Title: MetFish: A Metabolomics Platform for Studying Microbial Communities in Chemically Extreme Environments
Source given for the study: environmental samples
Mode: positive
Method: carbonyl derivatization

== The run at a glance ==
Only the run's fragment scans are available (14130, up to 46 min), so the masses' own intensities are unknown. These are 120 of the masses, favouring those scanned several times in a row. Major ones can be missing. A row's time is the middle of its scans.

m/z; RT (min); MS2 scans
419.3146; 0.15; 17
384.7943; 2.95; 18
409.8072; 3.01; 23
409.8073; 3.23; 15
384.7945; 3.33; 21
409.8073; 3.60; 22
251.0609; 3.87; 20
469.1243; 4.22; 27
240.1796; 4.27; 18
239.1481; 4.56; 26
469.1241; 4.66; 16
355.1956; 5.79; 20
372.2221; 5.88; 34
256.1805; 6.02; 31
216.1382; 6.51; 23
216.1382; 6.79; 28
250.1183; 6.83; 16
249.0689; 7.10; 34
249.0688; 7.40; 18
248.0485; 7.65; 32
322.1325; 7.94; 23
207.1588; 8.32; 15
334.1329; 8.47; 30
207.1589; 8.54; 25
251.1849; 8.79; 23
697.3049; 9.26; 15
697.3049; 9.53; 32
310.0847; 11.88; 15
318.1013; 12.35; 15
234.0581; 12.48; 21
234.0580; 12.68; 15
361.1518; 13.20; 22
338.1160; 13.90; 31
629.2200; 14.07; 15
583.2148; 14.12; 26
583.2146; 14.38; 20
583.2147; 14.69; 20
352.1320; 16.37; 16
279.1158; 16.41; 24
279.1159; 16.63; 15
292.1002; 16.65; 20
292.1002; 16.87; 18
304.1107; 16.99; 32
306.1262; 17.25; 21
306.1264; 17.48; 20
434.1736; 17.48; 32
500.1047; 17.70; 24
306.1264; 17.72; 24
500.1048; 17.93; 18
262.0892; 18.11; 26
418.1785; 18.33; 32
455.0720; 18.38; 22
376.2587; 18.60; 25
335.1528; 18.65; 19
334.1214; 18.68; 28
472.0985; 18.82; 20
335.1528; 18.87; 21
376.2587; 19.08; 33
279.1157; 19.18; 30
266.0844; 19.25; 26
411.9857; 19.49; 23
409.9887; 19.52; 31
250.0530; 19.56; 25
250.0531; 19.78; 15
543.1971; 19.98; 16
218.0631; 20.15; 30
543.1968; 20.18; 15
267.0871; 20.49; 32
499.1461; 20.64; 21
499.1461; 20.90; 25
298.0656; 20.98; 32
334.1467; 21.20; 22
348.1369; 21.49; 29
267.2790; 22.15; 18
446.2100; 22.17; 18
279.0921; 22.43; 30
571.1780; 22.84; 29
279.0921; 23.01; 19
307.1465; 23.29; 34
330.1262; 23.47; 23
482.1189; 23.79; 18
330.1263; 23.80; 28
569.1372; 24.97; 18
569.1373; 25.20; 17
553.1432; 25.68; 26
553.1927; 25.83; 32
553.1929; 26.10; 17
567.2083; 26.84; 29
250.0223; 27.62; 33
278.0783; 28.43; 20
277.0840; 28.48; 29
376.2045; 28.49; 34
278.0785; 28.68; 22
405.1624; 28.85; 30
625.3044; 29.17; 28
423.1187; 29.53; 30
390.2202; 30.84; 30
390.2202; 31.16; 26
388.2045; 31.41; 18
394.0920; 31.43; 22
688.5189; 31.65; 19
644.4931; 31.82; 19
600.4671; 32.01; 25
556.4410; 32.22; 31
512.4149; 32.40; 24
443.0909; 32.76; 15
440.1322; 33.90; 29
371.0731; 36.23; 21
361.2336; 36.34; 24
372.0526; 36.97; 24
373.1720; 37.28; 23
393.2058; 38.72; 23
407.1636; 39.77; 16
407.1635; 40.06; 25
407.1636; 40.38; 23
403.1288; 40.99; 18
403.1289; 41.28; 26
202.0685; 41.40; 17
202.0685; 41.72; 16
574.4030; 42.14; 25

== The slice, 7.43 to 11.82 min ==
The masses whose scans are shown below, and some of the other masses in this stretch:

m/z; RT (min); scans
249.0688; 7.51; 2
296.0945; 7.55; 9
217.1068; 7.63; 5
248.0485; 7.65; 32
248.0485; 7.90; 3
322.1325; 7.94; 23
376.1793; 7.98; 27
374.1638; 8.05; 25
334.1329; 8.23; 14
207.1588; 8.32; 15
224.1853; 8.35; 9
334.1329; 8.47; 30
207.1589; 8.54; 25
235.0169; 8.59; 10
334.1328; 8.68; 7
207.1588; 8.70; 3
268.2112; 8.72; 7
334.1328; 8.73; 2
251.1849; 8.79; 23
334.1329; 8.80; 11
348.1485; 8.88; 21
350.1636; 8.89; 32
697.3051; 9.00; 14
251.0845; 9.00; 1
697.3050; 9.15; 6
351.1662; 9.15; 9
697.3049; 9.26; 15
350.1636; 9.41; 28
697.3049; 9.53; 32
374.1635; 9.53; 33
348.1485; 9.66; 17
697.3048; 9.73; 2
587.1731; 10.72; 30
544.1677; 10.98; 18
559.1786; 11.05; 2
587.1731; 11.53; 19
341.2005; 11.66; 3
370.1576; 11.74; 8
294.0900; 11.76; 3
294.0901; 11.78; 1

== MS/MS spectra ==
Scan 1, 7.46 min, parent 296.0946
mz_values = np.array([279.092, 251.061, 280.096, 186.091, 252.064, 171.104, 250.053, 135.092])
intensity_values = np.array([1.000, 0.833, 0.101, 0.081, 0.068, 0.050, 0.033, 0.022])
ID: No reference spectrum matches. Tentative formulas, best first: C14H18NO4S+, score 0.41.

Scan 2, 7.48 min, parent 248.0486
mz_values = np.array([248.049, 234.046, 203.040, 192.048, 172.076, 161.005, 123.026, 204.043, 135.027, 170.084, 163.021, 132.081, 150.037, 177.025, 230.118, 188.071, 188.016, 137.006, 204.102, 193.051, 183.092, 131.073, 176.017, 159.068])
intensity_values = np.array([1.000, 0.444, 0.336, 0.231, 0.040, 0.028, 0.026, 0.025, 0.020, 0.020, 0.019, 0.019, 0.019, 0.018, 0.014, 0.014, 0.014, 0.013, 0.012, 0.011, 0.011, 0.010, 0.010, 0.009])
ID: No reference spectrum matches. Tentative formulas, best first: C11H10N3O2S+, score 0.83. If right, neutral C11H9N3O2S, [M+H]+. If C11H10N3O2S+: fragment formulas: 192.048 C10H10NOS+, 172.076 C11H10NO+, 163.021 C9H7OS+, 161.005 C9H5OS+, 150.037 C8H8NS+, 135.027 C8H7S+, 132.081 C9H10N+, 123.026 C7H7S+.

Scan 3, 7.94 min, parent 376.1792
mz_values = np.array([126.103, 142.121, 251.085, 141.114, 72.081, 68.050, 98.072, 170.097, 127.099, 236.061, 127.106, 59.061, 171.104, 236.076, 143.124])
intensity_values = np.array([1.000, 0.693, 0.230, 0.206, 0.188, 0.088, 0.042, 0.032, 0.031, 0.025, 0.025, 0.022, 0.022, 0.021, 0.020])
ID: Ion C18H26N5O2S+, likely [M+H]+ of C18H25N5O2S; structure open.
Assigned peaks:
  251.085 C12H15N2O2S+ (loss of C6H11N3)
  141.114 C6H13N4+
  126.103 C6H12N3+
  98.072 C4H8N3+
  72.081 C4H10N+
  68.050 C4H6N+

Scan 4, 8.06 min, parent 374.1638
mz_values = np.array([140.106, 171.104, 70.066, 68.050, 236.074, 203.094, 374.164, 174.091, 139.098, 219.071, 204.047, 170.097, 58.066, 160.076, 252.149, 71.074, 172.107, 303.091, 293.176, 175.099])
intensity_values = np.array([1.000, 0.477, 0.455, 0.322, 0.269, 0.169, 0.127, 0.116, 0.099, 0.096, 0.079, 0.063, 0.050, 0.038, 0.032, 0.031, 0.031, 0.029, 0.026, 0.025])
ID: Tentative composition C18H24N5O2S+.
Assigned peaks:
  374.164 C18H24N5O2S+ precursor
  219.071 C10H11N4S+ (loss of C8H13NO2)
  204.047 C11H10NOS+ (loss of C7H14N4O)
  203.094 C10H11N4O+ (loss of C8H13NOS)
  170.097 C12H12N+
  139.098 C6H11N4+
  70.066 C4H8N+
  68.050 C4H6N+
  58.066 C3H8N+

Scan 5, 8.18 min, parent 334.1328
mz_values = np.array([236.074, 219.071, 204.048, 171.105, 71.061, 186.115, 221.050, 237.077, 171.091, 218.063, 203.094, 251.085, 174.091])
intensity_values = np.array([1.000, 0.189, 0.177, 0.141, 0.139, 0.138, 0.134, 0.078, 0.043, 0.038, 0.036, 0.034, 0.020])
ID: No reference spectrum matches. Tentative formulas, best first: C15H20N5O2S+, score 0.22. Low-mass fragments fit 71.061 C3H7N2+.

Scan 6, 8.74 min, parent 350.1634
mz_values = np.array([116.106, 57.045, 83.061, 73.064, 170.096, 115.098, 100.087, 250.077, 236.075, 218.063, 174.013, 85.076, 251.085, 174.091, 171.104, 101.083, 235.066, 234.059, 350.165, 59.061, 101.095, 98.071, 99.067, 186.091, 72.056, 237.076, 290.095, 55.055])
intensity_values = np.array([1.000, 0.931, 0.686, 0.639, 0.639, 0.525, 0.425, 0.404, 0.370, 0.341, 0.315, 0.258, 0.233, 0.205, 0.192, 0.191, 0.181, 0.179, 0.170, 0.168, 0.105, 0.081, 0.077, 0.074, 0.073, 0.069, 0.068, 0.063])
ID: Tentative composition C16H24N5O2S+.
Assigned peaks:
  350.165 C16H24N5O2S+ precursor
  290.095 C14H16N3O2S+ (loss of C2H8N2)
  251.085 C12H15N2O2S+ (loss of C4H9N3)
  250.077 C10H12N5OS+ (loss of C6H12O)
  235.066 C10H11N4OS+ (loss of C6H13NO)
  234.059 C12H12NO2S+ (loss of C4H12N4)
  218.063 C12H12NOS+ (loss of C4H12N4O)
  170.096 C12H12N+ (loss of C4H12N4O2S)
  115.098 C4H11N4+
  100.087 C4H10N3+
  98.071 C4H8N3+
  85.076 C4H9N2+
  83.061 C4H7N2+
  73.064 C4H9O+
  59.061 C2H7N2+
  57.045 C2H5N2+
  55.055 C4H7+

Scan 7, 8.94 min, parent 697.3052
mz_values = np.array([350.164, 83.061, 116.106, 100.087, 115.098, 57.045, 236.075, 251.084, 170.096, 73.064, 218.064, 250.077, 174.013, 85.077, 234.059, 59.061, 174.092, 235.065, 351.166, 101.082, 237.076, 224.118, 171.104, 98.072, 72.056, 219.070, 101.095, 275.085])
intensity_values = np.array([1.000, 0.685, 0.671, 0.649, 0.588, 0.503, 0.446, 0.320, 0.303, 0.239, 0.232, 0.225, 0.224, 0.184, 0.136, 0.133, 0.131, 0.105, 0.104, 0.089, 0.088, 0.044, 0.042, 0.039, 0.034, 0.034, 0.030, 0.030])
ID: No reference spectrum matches. Formula: undetermined. Low-mass fragments fit 85.077 C4H9N2+, 59.061 C2H7N2+, 57.045 C2H5N2+.

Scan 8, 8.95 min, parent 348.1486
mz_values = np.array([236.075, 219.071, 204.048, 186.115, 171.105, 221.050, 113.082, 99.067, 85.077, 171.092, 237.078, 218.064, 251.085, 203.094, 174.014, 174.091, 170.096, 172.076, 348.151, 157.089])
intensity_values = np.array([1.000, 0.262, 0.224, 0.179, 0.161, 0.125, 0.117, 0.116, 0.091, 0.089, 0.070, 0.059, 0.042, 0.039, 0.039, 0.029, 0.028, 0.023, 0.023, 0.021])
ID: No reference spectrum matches. Tentative formulas, best first: C16H22N5O2S+, score 0.16. Low-mass fragments fit 85.077 C4H9N2+.

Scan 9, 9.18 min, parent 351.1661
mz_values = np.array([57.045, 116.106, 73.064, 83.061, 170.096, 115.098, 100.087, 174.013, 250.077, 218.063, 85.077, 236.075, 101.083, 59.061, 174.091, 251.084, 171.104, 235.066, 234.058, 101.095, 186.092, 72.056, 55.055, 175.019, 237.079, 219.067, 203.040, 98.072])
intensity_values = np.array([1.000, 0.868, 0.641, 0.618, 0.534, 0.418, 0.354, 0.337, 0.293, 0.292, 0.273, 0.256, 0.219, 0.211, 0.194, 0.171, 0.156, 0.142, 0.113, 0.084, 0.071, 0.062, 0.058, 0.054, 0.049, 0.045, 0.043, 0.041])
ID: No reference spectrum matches. Tentative formulas, best first: C16H23N4O5+, score 0.09. Low-mass fragments fit 85.077 C4H9N2+, 59.061 C2H7N2+, 57.045 C2H5N2+, 55.055 C4H7+.

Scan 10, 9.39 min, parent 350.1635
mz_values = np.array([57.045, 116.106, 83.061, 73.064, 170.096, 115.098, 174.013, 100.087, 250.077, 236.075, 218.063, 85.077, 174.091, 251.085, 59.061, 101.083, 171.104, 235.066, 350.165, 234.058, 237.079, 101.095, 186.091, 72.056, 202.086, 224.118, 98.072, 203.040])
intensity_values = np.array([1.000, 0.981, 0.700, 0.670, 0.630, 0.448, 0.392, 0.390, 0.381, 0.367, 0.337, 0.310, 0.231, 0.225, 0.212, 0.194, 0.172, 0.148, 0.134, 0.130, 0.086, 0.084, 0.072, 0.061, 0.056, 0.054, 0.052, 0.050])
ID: Tentative composition C16H24N5O2S+.
Assigned peaks:
  350.165 C16H24N5O2S+ precursor
  251.085 C12H15N2O2S+ (loss of C4H9N3)
  250.077 C10H12N5OS+ (loss of C6H12O)
  235.066 C10H11N4OS+ (loss of C6H13NO)
  234.058 C12H12NO2S+ (loss of C4H12N4)
  218.063 C12H12NOS+ (loss of C4H12N4O)
  203.040 C9H7N4S+ (loss of C7H17NO2)
  202.086 C12H12NO2+ (loss of C4H12N4S)
  186.091 C12H12NO+ (loss of C4H12N4OS)
  170.096 C12H12N+ (loss of C4H12N4O2S)
  115.098 C4H11N4+
  100.087 C4H10N3+
  98.072 C4H8N3+
  85.077 C4H9N2+
  83.061 C4H7N2+
  73.064 C4H9O+
  59.061 C2H7N2+
  57.045 C2H5N2+

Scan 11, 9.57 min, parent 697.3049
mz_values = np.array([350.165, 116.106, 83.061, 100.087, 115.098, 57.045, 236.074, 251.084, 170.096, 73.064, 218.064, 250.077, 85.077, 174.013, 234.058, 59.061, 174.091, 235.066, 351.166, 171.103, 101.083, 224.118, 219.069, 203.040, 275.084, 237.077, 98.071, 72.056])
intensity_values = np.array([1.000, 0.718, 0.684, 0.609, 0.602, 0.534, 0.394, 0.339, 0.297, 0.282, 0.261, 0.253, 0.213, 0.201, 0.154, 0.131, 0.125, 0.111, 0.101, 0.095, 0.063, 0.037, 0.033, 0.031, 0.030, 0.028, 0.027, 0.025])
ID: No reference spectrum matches. Formula: undetermined. Low-mass fragments fit 85.077 C4H9N2+, 59.061 C2H7N2+, 57.045 C2H5N2+.

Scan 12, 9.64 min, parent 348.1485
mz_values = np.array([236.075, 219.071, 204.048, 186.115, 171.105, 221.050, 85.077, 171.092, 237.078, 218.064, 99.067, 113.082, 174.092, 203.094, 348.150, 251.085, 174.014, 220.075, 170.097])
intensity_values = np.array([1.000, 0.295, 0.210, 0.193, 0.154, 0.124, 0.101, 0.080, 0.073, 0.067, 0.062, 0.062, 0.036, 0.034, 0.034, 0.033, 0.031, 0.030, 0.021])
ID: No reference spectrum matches. Tentative formulas, best first: C16H22N5O2S+, score 0.18. Low-mass fragments fit 85.077 C4H9N2+.

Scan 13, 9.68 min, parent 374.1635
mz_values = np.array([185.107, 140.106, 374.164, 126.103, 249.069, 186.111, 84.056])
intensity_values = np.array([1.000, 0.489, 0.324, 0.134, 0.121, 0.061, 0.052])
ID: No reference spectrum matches. Formula: undetermined.

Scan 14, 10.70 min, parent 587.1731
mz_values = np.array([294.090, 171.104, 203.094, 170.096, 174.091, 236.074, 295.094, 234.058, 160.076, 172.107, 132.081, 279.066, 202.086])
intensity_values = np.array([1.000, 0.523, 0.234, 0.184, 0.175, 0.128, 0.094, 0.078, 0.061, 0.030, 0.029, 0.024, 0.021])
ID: Composition C26H31N6O6S2+; not identified further.
Assigned peaks:
  170.096 C12H12N+
  160.076 C10H10NO+

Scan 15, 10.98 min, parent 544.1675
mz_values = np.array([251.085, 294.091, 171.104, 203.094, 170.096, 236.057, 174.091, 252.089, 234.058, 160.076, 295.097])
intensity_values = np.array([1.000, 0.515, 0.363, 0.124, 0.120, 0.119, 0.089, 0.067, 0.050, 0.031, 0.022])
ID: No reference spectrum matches. Tentative formulas, best first: C23H30NO14+, score 0.34.

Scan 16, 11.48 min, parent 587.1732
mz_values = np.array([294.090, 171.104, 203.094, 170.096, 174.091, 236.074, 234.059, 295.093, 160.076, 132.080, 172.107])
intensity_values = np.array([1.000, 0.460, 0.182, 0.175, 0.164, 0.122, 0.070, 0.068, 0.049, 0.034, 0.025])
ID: Composition C26H31N6O6S2+; not identified further. Class: Naphthalenes.
Assigned peaks:
  234.059 C12H12NO2S+
  170.096 C12H12N+
  160.076 C10H10NO+

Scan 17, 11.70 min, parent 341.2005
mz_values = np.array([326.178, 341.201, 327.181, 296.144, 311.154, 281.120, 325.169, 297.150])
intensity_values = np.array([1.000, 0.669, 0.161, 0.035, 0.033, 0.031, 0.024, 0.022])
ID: Ion C24H25N2+, likely [M+H]+ of C24H24N2; structure open.
Candidates for C24H24N2 [M+H]+, with the chance of each:
  CN(C)c1ccc(-c2ccc(N(C)C)c3ccccc23)c2ccccc12 0.45
  CN(C)c1ccc2ccccc2c1-c1c(N(C)C)ccc2ccccc12 0.05
  something else 0.50

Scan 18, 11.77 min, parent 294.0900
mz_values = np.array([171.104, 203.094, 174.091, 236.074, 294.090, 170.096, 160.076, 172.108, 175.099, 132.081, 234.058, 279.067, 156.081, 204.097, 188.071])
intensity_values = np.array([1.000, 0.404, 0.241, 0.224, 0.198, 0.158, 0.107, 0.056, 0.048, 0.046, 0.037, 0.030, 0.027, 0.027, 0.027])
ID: Ion C13H16N3O3S+, likely [M+H]+ of C13H15N3O3S; structure open.
Candidates for C13H15N3O3S [M+H]+, with the chance of each:
  CN(C)c1cccc2c(S(=O)(=O)NNC=O)cccc12 (in silico) 0.13
  something else 0.87
Assigned peaks:
  294.090 C13H16N3O3S+ precursor
  170.096 C12H12N+ (loss of CH4N2O3S)
  160.076 C10H10NO+ (loss of C3H6N2O2S)
  132.081 C9H10N+ (loss of C4H6N2O3S)

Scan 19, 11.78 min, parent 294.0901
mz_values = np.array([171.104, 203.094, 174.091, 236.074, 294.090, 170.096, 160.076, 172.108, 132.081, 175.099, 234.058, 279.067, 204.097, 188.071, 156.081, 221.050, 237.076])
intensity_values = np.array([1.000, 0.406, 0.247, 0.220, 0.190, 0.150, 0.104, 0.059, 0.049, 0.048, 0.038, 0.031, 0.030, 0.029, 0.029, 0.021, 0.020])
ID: Ion C13H16N3O3S+, likely [M+H]+ of C13H15N3O3S; structure open.
Candidates for C13H15N3O3S [M+H]+, with the chance of each:
  CN(C)c1cccc2c(S(=O)(=O)NNC=O)cccc12 (in silico) 0.13
  something else 0.87
Assigned peaks:
  294.090 C13H16N3O3S+ precursor
  170.096 C12H12N+ (loss of CH4N2O3S)
  160.076 C10H10NO+ (loss of C3H6N2O2S)
  132.081 C9H10N+ (loss of C4H6N2O3S)

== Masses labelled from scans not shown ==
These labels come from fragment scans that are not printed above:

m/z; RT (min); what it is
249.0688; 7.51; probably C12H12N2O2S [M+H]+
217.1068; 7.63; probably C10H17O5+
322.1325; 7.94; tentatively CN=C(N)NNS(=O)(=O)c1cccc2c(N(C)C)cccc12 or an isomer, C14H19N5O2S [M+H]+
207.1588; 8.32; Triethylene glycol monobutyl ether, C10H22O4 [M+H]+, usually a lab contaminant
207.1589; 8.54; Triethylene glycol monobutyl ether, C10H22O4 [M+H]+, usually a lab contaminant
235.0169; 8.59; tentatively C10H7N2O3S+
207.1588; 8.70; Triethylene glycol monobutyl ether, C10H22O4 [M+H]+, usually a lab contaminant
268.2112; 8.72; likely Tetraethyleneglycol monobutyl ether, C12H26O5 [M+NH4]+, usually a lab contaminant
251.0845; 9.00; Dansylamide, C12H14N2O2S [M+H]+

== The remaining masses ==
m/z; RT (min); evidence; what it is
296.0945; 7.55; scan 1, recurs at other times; unknown (perhaps background, or a peak's tail)
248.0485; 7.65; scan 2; unknown
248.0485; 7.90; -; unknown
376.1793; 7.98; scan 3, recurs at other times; probably C18H25N5O2S [M+H]+ (perhaps background, or a peak's tail)
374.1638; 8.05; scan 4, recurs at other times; tentatively C18H24N5O2S+ (perhaps background, or a peak's tail)
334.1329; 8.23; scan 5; unknown
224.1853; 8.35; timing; probably [M+NH4]+ of the molecule that gives 207.1588 (Triethylene glycol monobutyl ether), usually a lab contaminant
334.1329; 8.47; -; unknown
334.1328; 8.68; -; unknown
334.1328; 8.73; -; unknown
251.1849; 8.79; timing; probably [M+H]+ of the molecule that gives 268.2112 (likely Tetraethyleneglycol monobutyl ether), usually a lab contaminant
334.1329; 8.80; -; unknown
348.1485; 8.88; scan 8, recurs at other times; unknown (perhaps background, or a peak's tail)
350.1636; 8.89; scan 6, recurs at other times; tentatively C16H24N5O2S+ (perhaps background, or a peak's tail)
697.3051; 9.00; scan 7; unknown
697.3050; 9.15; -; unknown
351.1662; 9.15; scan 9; unknown
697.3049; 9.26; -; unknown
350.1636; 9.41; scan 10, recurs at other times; tentatively C16H24N5O2S+ (perhaps background, or a peak's tail)
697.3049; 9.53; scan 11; unknown
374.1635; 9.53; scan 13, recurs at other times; unknown (perhaps background, or a peak's tail)
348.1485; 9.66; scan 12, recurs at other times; unknown (perhaps background, or a peak's tail)
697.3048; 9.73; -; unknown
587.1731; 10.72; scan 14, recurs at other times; C26H31N6O6S2+ (perhaps background, or a peak's tail)
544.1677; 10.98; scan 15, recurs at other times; unknown (perhaps background, or a peak's tail)
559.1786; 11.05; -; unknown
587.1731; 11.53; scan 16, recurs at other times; C26H31N6O6S2+ (perhaps background, or a peak's tail)
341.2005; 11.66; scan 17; probably C24H24N2 [M+H]+
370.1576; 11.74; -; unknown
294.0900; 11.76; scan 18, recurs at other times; probably C13H15N3O3S [M+H]+ (perhaps background, or a peak's tail)
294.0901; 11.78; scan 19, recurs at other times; probably C13H15N3O3S [M+H]+ (perhaps background, or a peak's tail)

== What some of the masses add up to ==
- At 8.32 min, 2 masses probably come from one molecule, Triethylene glycol monobutyl ether (C10H22O4), usually a lab contaminant: 207.1588 [M+H]+ and 224.1853 [M+NH4]+.
- At 8.72 min, 2 masses probably come from one molecule, likely Tetraethyleneglycol monobutyl ether (C12H26O5), usually a lab contaminant: 268.2112 [M+NH4]+ and 251.1849 [M+H]+.